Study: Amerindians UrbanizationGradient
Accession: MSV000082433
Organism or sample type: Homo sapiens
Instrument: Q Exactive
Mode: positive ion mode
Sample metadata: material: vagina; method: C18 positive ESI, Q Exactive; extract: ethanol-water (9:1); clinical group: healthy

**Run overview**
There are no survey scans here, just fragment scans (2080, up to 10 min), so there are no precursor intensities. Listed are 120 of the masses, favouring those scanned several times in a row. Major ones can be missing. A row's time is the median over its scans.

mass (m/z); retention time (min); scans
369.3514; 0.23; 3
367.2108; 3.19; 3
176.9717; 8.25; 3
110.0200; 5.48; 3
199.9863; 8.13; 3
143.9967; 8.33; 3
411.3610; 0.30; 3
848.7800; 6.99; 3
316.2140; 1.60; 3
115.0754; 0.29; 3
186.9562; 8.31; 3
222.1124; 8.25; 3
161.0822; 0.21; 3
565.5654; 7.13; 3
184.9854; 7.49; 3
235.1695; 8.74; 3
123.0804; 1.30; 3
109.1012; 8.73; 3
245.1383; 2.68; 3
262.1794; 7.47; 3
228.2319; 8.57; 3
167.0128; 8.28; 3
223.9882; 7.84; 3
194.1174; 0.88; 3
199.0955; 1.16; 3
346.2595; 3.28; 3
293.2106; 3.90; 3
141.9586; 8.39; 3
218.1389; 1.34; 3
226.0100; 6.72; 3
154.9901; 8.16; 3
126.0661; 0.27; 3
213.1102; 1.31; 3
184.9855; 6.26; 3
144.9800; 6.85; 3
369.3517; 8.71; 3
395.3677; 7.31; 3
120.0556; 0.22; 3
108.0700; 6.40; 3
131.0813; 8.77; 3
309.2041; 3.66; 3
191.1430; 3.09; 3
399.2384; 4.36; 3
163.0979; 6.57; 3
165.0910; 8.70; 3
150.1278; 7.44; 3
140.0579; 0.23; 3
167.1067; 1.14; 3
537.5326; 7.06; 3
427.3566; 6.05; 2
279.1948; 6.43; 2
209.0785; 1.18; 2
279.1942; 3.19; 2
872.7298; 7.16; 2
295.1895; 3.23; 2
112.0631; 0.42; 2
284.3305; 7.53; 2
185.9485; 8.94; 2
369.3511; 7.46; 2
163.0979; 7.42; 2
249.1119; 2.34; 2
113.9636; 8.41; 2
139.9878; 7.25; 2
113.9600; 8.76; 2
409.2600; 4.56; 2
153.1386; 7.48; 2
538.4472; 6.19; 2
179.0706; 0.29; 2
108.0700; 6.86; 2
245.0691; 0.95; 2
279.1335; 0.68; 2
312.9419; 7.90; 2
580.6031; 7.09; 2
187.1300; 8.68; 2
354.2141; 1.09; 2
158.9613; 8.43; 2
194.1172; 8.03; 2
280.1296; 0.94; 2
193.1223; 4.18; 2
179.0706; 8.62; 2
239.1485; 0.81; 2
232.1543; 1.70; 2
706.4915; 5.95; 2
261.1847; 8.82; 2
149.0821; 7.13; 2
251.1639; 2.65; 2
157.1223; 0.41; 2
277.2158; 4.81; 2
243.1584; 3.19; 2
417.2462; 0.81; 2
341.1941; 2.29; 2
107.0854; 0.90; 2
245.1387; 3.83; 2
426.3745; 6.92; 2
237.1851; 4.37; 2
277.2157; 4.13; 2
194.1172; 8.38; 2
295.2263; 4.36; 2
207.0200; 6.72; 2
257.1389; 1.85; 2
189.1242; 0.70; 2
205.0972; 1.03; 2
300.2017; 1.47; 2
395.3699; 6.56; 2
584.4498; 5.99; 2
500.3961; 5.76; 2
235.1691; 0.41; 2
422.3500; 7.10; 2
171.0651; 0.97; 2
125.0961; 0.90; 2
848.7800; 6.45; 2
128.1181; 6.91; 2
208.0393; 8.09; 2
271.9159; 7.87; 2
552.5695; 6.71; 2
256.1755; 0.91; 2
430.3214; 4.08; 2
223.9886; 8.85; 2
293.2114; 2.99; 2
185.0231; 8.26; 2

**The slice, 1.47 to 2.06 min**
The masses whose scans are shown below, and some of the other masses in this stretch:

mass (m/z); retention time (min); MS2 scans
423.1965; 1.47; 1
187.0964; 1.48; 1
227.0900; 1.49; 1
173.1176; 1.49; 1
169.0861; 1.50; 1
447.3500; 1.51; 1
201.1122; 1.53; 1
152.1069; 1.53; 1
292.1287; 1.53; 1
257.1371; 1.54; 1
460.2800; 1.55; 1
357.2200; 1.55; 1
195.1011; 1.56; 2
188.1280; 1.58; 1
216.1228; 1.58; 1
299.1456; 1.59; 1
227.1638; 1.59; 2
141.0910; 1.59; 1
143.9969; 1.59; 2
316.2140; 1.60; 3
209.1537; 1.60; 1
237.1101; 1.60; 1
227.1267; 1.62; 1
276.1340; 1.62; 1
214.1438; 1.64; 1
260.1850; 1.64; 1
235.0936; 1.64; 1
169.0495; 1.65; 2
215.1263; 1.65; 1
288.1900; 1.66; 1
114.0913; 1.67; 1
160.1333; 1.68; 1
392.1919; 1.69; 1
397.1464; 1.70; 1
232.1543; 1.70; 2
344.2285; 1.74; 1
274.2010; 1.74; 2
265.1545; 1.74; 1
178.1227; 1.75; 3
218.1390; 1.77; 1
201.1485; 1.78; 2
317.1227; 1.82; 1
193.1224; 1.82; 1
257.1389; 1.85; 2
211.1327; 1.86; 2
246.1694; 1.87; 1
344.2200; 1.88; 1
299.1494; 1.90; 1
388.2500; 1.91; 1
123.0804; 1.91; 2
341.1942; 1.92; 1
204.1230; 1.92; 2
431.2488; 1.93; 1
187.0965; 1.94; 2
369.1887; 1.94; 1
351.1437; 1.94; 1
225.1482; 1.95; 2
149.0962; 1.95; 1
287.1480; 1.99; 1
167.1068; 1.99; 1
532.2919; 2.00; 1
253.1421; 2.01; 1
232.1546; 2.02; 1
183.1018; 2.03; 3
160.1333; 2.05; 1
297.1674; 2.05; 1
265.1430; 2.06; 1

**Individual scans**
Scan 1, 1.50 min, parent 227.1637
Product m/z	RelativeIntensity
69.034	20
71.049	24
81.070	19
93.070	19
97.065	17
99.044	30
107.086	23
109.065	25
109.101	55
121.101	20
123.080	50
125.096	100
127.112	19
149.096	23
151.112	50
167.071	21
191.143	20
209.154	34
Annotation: Losses from the precursor: H2O to 209.154, 2 H2O to 191.143. Small ions: 151.112 C10H15O+, 109.101 C8H13+, 109.065 C7H9O+, 99.044 C5H7O2+, 71.049 C4H7O+. No confident formula. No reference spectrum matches.

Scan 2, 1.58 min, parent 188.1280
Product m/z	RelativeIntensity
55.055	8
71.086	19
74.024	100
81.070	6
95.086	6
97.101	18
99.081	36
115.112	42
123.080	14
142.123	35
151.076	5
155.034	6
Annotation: Losses from the precursor: CH2O2 to 142.123. [M+H]+ of C9H17NO3, probably 2-amino-4-oxononanoic acid, CCCCCC(=O)CC(N)C(=O)O. Confidence 0.70. Likely class: Carboxylic acids and derivatives.
Structure candidates for C9H17NO3 [M+H]+, most likely first:
- 2-amino-4-oxononanoic acid, CCCCCC(=O)CC(N)C(=O)O: 0.70
- none of these: 0.30

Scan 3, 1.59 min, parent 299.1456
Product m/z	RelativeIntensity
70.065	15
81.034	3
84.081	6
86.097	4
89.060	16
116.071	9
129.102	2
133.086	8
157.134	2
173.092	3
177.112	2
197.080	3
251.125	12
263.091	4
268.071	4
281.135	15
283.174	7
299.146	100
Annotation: Losses from the precursor: H2O to 281.135. Small ions: 116.071 C5H10NO2+, 89.060 C4H9O2+, 86.097 C5H12N+, 84.081 C5H10N+, 70.065 C4H8N+. Commonly read as 89.060 (polyethylene glycol unit), 86.097 (leucine or isoleucine immonium), 84.081 (lysine or pipecolate immonium), though other structures fit. Candidate ion formulas, none certain: C10H23N2O8+, score 0.10. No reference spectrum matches.

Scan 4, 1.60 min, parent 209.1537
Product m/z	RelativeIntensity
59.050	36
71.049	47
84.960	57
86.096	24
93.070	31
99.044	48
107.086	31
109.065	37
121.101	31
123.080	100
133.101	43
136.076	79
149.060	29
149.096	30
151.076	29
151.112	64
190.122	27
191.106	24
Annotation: Small ions: 151.112 C10H15O+, 136.076 C8H10NO+, 109.065 C7H9O+, 99.044 C5H7O2+, 71.049 C4H7O+. Commonly read as 136.076 (tyrosine immonium), though other structures fit. No confident formula. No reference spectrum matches.

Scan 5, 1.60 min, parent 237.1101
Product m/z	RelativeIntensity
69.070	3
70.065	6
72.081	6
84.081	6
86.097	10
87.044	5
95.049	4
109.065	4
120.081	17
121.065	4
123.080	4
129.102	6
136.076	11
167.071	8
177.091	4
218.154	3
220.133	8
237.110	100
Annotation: Small ions: 120.081 C8H10N+, 86.097 C5H12N+, 84.081 C5H10N+, 72.081 C4H10N+, 70.065 C4H8N+. Commonly read as 120.081 (phenylalanine immonium), 86.097 (leucine or isoleucine immonium), 84.081 (lysine or pipecolate immonium), though other structures fit. No confident formula. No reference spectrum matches.

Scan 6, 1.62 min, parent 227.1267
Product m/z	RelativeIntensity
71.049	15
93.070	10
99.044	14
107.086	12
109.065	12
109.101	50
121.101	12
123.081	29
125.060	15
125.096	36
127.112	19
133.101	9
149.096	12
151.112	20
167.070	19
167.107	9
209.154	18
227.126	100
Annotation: Losses from the precursor: C2H4O2 to 167.107. Small ions: 151.112 C10H15O+, 127.112 C8H15O+, 125.060 C7H9O2+, 109.101 C8H13+, 71.049 C4H7O+. Candidate ion formulas, none certain: C12H19O4+, score 0.85. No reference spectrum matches. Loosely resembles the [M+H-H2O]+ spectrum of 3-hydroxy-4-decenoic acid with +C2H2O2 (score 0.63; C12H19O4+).

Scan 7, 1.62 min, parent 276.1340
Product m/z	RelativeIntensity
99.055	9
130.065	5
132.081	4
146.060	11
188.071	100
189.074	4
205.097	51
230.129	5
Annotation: Likely Alanyl-tryptophan, CC(N)C(=O)NC(Cc1c[nH]c2ccccc12)C(=O)O or a close isomer (C14H17N3O3, [M+H]+). Confidence 0.73. Likely class: Carboxylic acids and derivatives.

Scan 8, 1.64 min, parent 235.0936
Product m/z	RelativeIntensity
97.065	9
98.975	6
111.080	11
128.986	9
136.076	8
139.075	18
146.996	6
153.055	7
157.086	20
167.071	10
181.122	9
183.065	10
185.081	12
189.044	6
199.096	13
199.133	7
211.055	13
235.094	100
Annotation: Small ions: 157.086 C8H13O3+, 153.055 C8H9O3+, 111.080 C7H11O+. No confident formula. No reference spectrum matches.

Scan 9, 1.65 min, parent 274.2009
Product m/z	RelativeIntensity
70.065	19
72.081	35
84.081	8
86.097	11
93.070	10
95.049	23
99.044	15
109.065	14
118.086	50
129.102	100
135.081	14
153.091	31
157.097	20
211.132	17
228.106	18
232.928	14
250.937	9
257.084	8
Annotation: Ion formula probably C14H28NO4+. This scan alone may not settle the call. Confidence 0.77.

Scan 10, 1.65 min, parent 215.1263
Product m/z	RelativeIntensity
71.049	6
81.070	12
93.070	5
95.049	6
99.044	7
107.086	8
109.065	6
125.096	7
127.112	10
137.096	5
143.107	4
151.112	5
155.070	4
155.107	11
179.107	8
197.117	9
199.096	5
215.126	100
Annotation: Small ions: 155.107 C9H15O2+, 127.112 C8H15O+, 107.086 C8H11+, 99.044 C5H7O2+, 81.070 C6H9+. No confident formula. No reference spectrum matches.

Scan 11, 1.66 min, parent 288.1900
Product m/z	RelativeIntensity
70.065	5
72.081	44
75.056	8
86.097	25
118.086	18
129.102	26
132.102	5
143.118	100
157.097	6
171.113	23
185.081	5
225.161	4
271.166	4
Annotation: C13H26N3O4+; most likely C13H25N3O4 as [M+H]+. No structure assigned. Confidence 0.90.

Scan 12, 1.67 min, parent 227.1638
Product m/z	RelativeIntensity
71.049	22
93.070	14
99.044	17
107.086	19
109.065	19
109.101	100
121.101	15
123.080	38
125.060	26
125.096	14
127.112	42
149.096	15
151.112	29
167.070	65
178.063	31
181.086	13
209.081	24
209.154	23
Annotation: Assigned ions: 151.112 C10H15O+, 127.112 C8H15O+, 109.101 C8H13+. C13H23O3+; most likely C13H22O3 as [M+H]+. No structure assigned. Confidence 0.95.

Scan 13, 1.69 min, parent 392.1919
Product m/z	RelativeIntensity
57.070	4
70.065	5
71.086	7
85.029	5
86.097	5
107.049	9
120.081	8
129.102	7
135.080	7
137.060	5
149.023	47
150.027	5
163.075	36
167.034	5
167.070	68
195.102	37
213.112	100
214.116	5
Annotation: Tentatively Dihydrosyringin, COc1cc(CCCO)cc(OC)c1OC1OC(CO)C(O)C(O)C1O or a related isomer (C17H26O9, [M+NH4]+). Confidence 0.61. Likely class: Organooxygen compounds.

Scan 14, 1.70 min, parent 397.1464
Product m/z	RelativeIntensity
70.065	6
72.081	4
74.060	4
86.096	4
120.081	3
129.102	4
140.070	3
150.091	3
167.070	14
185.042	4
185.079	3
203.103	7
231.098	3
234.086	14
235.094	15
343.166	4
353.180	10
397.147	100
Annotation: Elutes with scan 13, and the two masses fit one molecule, C17H26O9, as [M+NH4]+ there and [M+Na]+ here. Going by this scan only: Losses from the precursor: C6H10O5 to 235.094. Small ions: 129.102 C6H13N2O+, 86.096 C5H12N+, 74.060 C3H8NO+, 72.081 C4H10N+, 70.065 C4H8N+. Commonly read as 86.096 (leucine or isoleucine immonium), 70.065 (proline immonium), though other structures fit. Candidate ion formulas, none certain: C15H21N6O7+, score 0.20. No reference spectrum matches.

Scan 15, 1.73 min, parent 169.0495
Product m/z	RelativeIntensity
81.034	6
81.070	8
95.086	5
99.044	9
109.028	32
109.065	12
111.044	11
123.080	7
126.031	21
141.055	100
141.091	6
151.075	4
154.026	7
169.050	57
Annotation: Fragment formulas: 141.055 C7H9O3+, 109.028 C6H5O2+. C8H9O4+; most likely C8H8O4 as [M+H]+. No structure assigned. Confidence 0.82.

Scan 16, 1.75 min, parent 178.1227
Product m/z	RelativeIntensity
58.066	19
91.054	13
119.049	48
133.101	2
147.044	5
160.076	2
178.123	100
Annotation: Composition C11H16NO+; not identified further. Confidence 1.00.
Structure candidates for C11H16NO [M]+, most likely first:
- (2-formylphenyl)methyl-trimethylazanium, C[N+](C)(C)Cc1ccccc1C=O: 0.16
- trimethyl(phenacyl)azanium, C[N+](C)(C)CC(=O)c1ccccc1: 0.09
- (3-formylphenyl)methyl-trimethylazanium, C[N+](C)(C)Cc1cccc(C=O)c1: 0.06
- none of these: 0.69

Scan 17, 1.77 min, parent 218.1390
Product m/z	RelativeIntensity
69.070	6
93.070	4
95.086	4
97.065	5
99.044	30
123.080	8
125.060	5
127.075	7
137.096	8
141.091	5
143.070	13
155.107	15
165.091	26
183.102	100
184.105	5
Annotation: Assigned product ions: 183.102 C10H15O3+, 165.091 C10H13O2+, 99.044 C5H7O2+. C10H20NO4+; most likely C10H16O4 as [M+NH4]+. No structure assigned. Confidence 0.97.
Structure candidates for C10H16O4 [M+NH4]+, most likely first:
- 6,9-dioxo-decanoic acid, CC(=O)CCC(=O)CCCCC(=O)O: 0.17
- none of these: 0.83

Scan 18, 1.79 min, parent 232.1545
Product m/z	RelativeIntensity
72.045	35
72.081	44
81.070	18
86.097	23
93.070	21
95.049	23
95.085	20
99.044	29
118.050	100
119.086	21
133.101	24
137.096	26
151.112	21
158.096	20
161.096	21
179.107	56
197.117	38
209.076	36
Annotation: Composition C11H22NO4+; not identified further. Confidence 0.93.

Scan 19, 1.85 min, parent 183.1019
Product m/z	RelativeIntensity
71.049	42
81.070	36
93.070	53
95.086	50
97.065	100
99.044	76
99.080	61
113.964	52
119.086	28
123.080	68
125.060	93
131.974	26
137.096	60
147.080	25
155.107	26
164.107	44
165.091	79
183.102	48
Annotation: Composition C10H15O3+; not identified further. Confidence 0.99.

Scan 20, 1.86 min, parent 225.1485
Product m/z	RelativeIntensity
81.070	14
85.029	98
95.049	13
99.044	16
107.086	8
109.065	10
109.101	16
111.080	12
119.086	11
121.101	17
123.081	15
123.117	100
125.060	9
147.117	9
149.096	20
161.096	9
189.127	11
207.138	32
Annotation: Fragments: 207.138 C13H19O2+, 149.096 C10H13O+, 123.117 C9H15+, 109.101 C8H13+, 99.044 C5H7O2+, 85.029 C4H5O2+. Composition C13H21O3+; not identified further. Confidence 1.00.

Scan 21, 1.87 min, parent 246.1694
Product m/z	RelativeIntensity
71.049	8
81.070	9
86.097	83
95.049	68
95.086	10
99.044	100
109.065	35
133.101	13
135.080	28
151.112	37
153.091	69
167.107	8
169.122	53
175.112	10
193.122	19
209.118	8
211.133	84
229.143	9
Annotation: Assigned ions: 211.133 C12H19O3+, 153.091 C9H13O2+, 99.044 C5H7O2+, 95.049 C6H7O+. Composition C12H24NO4+; not identified further. Confidence 1.00.

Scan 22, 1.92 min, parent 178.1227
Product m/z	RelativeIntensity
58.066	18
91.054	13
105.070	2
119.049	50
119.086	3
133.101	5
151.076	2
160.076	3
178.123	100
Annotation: Peaks explained: 119.049 C8H7O+, 91.054 C7H7+, 58.066 C3H8N+. Composition C11H16NO+; not identified further. Confidence 1.00.
Structure candidates for C11H16NO [M]+, most likely first:
- (2-formylphenyl)methyl-trimethylazanium, C[N+](C)(C)Cc1ccccc1C=O: 0.16
- trimethyl(phenacyl)azanium, C[N+](C)(C)CC(=O)c1ccccc1: 0.09
- (3-formylphenyl)methyl-trimethylazanium, C[N+](C)(C)Cc1cccc(C=O)c1: 0.06
- none of these: 0.69

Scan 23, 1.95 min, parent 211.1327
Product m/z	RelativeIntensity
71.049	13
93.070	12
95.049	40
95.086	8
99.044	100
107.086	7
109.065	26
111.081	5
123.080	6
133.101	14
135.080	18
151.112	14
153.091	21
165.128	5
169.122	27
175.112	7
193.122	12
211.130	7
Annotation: Composition C12H19O3+; not identified further. Confidence 1.00.

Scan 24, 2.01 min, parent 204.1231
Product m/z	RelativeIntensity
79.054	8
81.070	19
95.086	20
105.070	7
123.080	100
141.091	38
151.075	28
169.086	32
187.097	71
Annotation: Composition C9H18NO4+; not identified further. Confidence 1.00.

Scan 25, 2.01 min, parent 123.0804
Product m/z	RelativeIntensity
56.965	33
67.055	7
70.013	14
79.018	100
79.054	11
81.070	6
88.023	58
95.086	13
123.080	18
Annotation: C8H11O+; most likely C8H10O as [M+H]+. No structure assigned. Confidence 0.98.

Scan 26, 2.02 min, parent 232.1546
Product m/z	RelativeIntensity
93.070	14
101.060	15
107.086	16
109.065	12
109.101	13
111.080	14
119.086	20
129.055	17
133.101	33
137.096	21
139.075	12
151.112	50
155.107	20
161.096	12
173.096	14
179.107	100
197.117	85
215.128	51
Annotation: Composition C11H22NO4+; not identified further. Confidence 1.00.

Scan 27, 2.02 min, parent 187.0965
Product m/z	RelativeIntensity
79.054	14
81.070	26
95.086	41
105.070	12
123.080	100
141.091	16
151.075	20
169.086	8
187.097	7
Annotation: Fragment formulas: 151.075 C9H11O2+, 141.091 C8H13O2+, 105.070 C8H9+, 95.086 C7H11+, 81.070 C6H9+, 79.054 C6H7+. Composition C9H15O4+; not identified further. Confidence 1.00.

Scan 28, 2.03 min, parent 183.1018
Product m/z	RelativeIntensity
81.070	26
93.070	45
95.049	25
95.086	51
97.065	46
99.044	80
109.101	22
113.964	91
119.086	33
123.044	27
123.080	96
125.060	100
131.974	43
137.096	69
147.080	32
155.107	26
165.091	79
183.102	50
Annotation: Fragment formulas: 165.091 C10H13O2+, 137.096 C9H13O+, 125.060 C7H9O2+, 99.044 C5H7O2+. Composition C10H15O3+; not identified further. Confidence 0.99.

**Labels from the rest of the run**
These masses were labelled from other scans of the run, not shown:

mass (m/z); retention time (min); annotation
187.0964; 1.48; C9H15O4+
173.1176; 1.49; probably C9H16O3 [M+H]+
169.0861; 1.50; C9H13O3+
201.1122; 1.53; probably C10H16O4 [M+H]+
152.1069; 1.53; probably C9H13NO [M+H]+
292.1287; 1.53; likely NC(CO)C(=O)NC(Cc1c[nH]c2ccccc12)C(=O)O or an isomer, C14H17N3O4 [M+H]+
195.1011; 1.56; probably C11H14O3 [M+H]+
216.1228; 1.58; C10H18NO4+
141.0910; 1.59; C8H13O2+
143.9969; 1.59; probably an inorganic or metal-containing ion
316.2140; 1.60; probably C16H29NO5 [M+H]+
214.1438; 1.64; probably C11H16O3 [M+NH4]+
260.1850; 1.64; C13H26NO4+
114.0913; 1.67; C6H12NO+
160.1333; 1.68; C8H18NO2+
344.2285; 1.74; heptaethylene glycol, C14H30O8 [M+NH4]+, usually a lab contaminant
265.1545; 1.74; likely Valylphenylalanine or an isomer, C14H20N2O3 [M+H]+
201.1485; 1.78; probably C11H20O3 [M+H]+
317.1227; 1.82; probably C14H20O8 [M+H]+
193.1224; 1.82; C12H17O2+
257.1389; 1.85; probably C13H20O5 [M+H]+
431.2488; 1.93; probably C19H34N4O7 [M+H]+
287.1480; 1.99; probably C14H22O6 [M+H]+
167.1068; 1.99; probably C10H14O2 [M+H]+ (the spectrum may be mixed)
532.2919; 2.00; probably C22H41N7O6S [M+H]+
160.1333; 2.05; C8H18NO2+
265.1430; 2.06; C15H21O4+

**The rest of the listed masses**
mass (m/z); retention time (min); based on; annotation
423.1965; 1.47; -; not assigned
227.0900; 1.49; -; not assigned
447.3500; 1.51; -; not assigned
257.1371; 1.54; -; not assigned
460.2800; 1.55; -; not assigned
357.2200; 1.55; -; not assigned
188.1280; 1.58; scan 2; likely 2-amino-4-oxononanoic acid, C9H17NO3 [M+H]+
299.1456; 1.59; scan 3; not assigned
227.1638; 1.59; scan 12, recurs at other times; probably C13H22O3 [M+H]+ (perhaps background, or a peak's tail)
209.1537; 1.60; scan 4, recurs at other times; not assigned (perhaps background, or a peak's tail)
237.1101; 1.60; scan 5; not assigned
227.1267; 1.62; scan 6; not assigned
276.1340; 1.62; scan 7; likely Alanyl-tryptophan or an isomer, C14H17N3O3 [M+H]+
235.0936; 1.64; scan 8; not assigned
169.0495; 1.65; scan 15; probably C8H8O4 [M+H]+
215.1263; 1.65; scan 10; not assigned
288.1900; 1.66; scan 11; probably C13H25N3O4 [M+H]+
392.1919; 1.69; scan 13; tentatively Dihydrosyringin or an isomer, C17H26O9 [M+NH4]+
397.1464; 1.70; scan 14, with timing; probably [M+Na]+ of the molecule that gives 392.1919 (tentatively Dihydrosyringin or an isomer)
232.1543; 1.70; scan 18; C11H22NO4+
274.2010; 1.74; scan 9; tentatively C14H28NO4+
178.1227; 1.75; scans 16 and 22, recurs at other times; C11H16NO+ (perhaps background, or a peak's tail)
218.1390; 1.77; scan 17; probably C10H16O4 [M+NH4]+
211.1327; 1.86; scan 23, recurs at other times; C12H19O3+ (perhaps background, or a peak's tail)
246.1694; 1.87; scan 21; C12H24NO4+
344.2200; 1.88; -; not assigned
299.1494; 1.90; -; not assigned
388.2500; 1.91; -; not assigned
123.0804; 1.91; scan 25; probably C8H10O [M+H]+
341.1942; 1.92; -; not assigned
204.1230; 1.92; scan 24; C9H18NO4+
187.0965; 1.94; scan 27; C9H15O4+
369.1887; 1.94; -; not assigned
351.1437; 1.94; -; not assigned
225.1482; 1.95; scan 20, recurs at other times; C13H21O3+ (perhaps background, or a peak's tail)
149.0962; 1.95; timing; probably [M+H-H2O]+ of the molecule that gives 167.1068 (C10H14O2)
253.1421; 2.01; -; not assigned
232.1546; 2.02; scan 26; C11H22NO4+
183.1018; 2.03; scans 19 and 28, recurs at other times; C10H15O3+ (perhaps background, or a peak's tail)
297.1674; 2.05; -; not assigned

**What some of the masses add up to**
- At 1.69 min, 2 masses probably come from one molecule, tentatively Dihydrosyringin or an isomer (C17H26O9): 392.1919 [M+NH4]+ and 397.1464 [M+Na]+.
- At 1.99 min, 2 masses probably come from one molecule, C10H14O2: 167.1068 [M+H]+ and 149.0962 [M+H-H2O]+.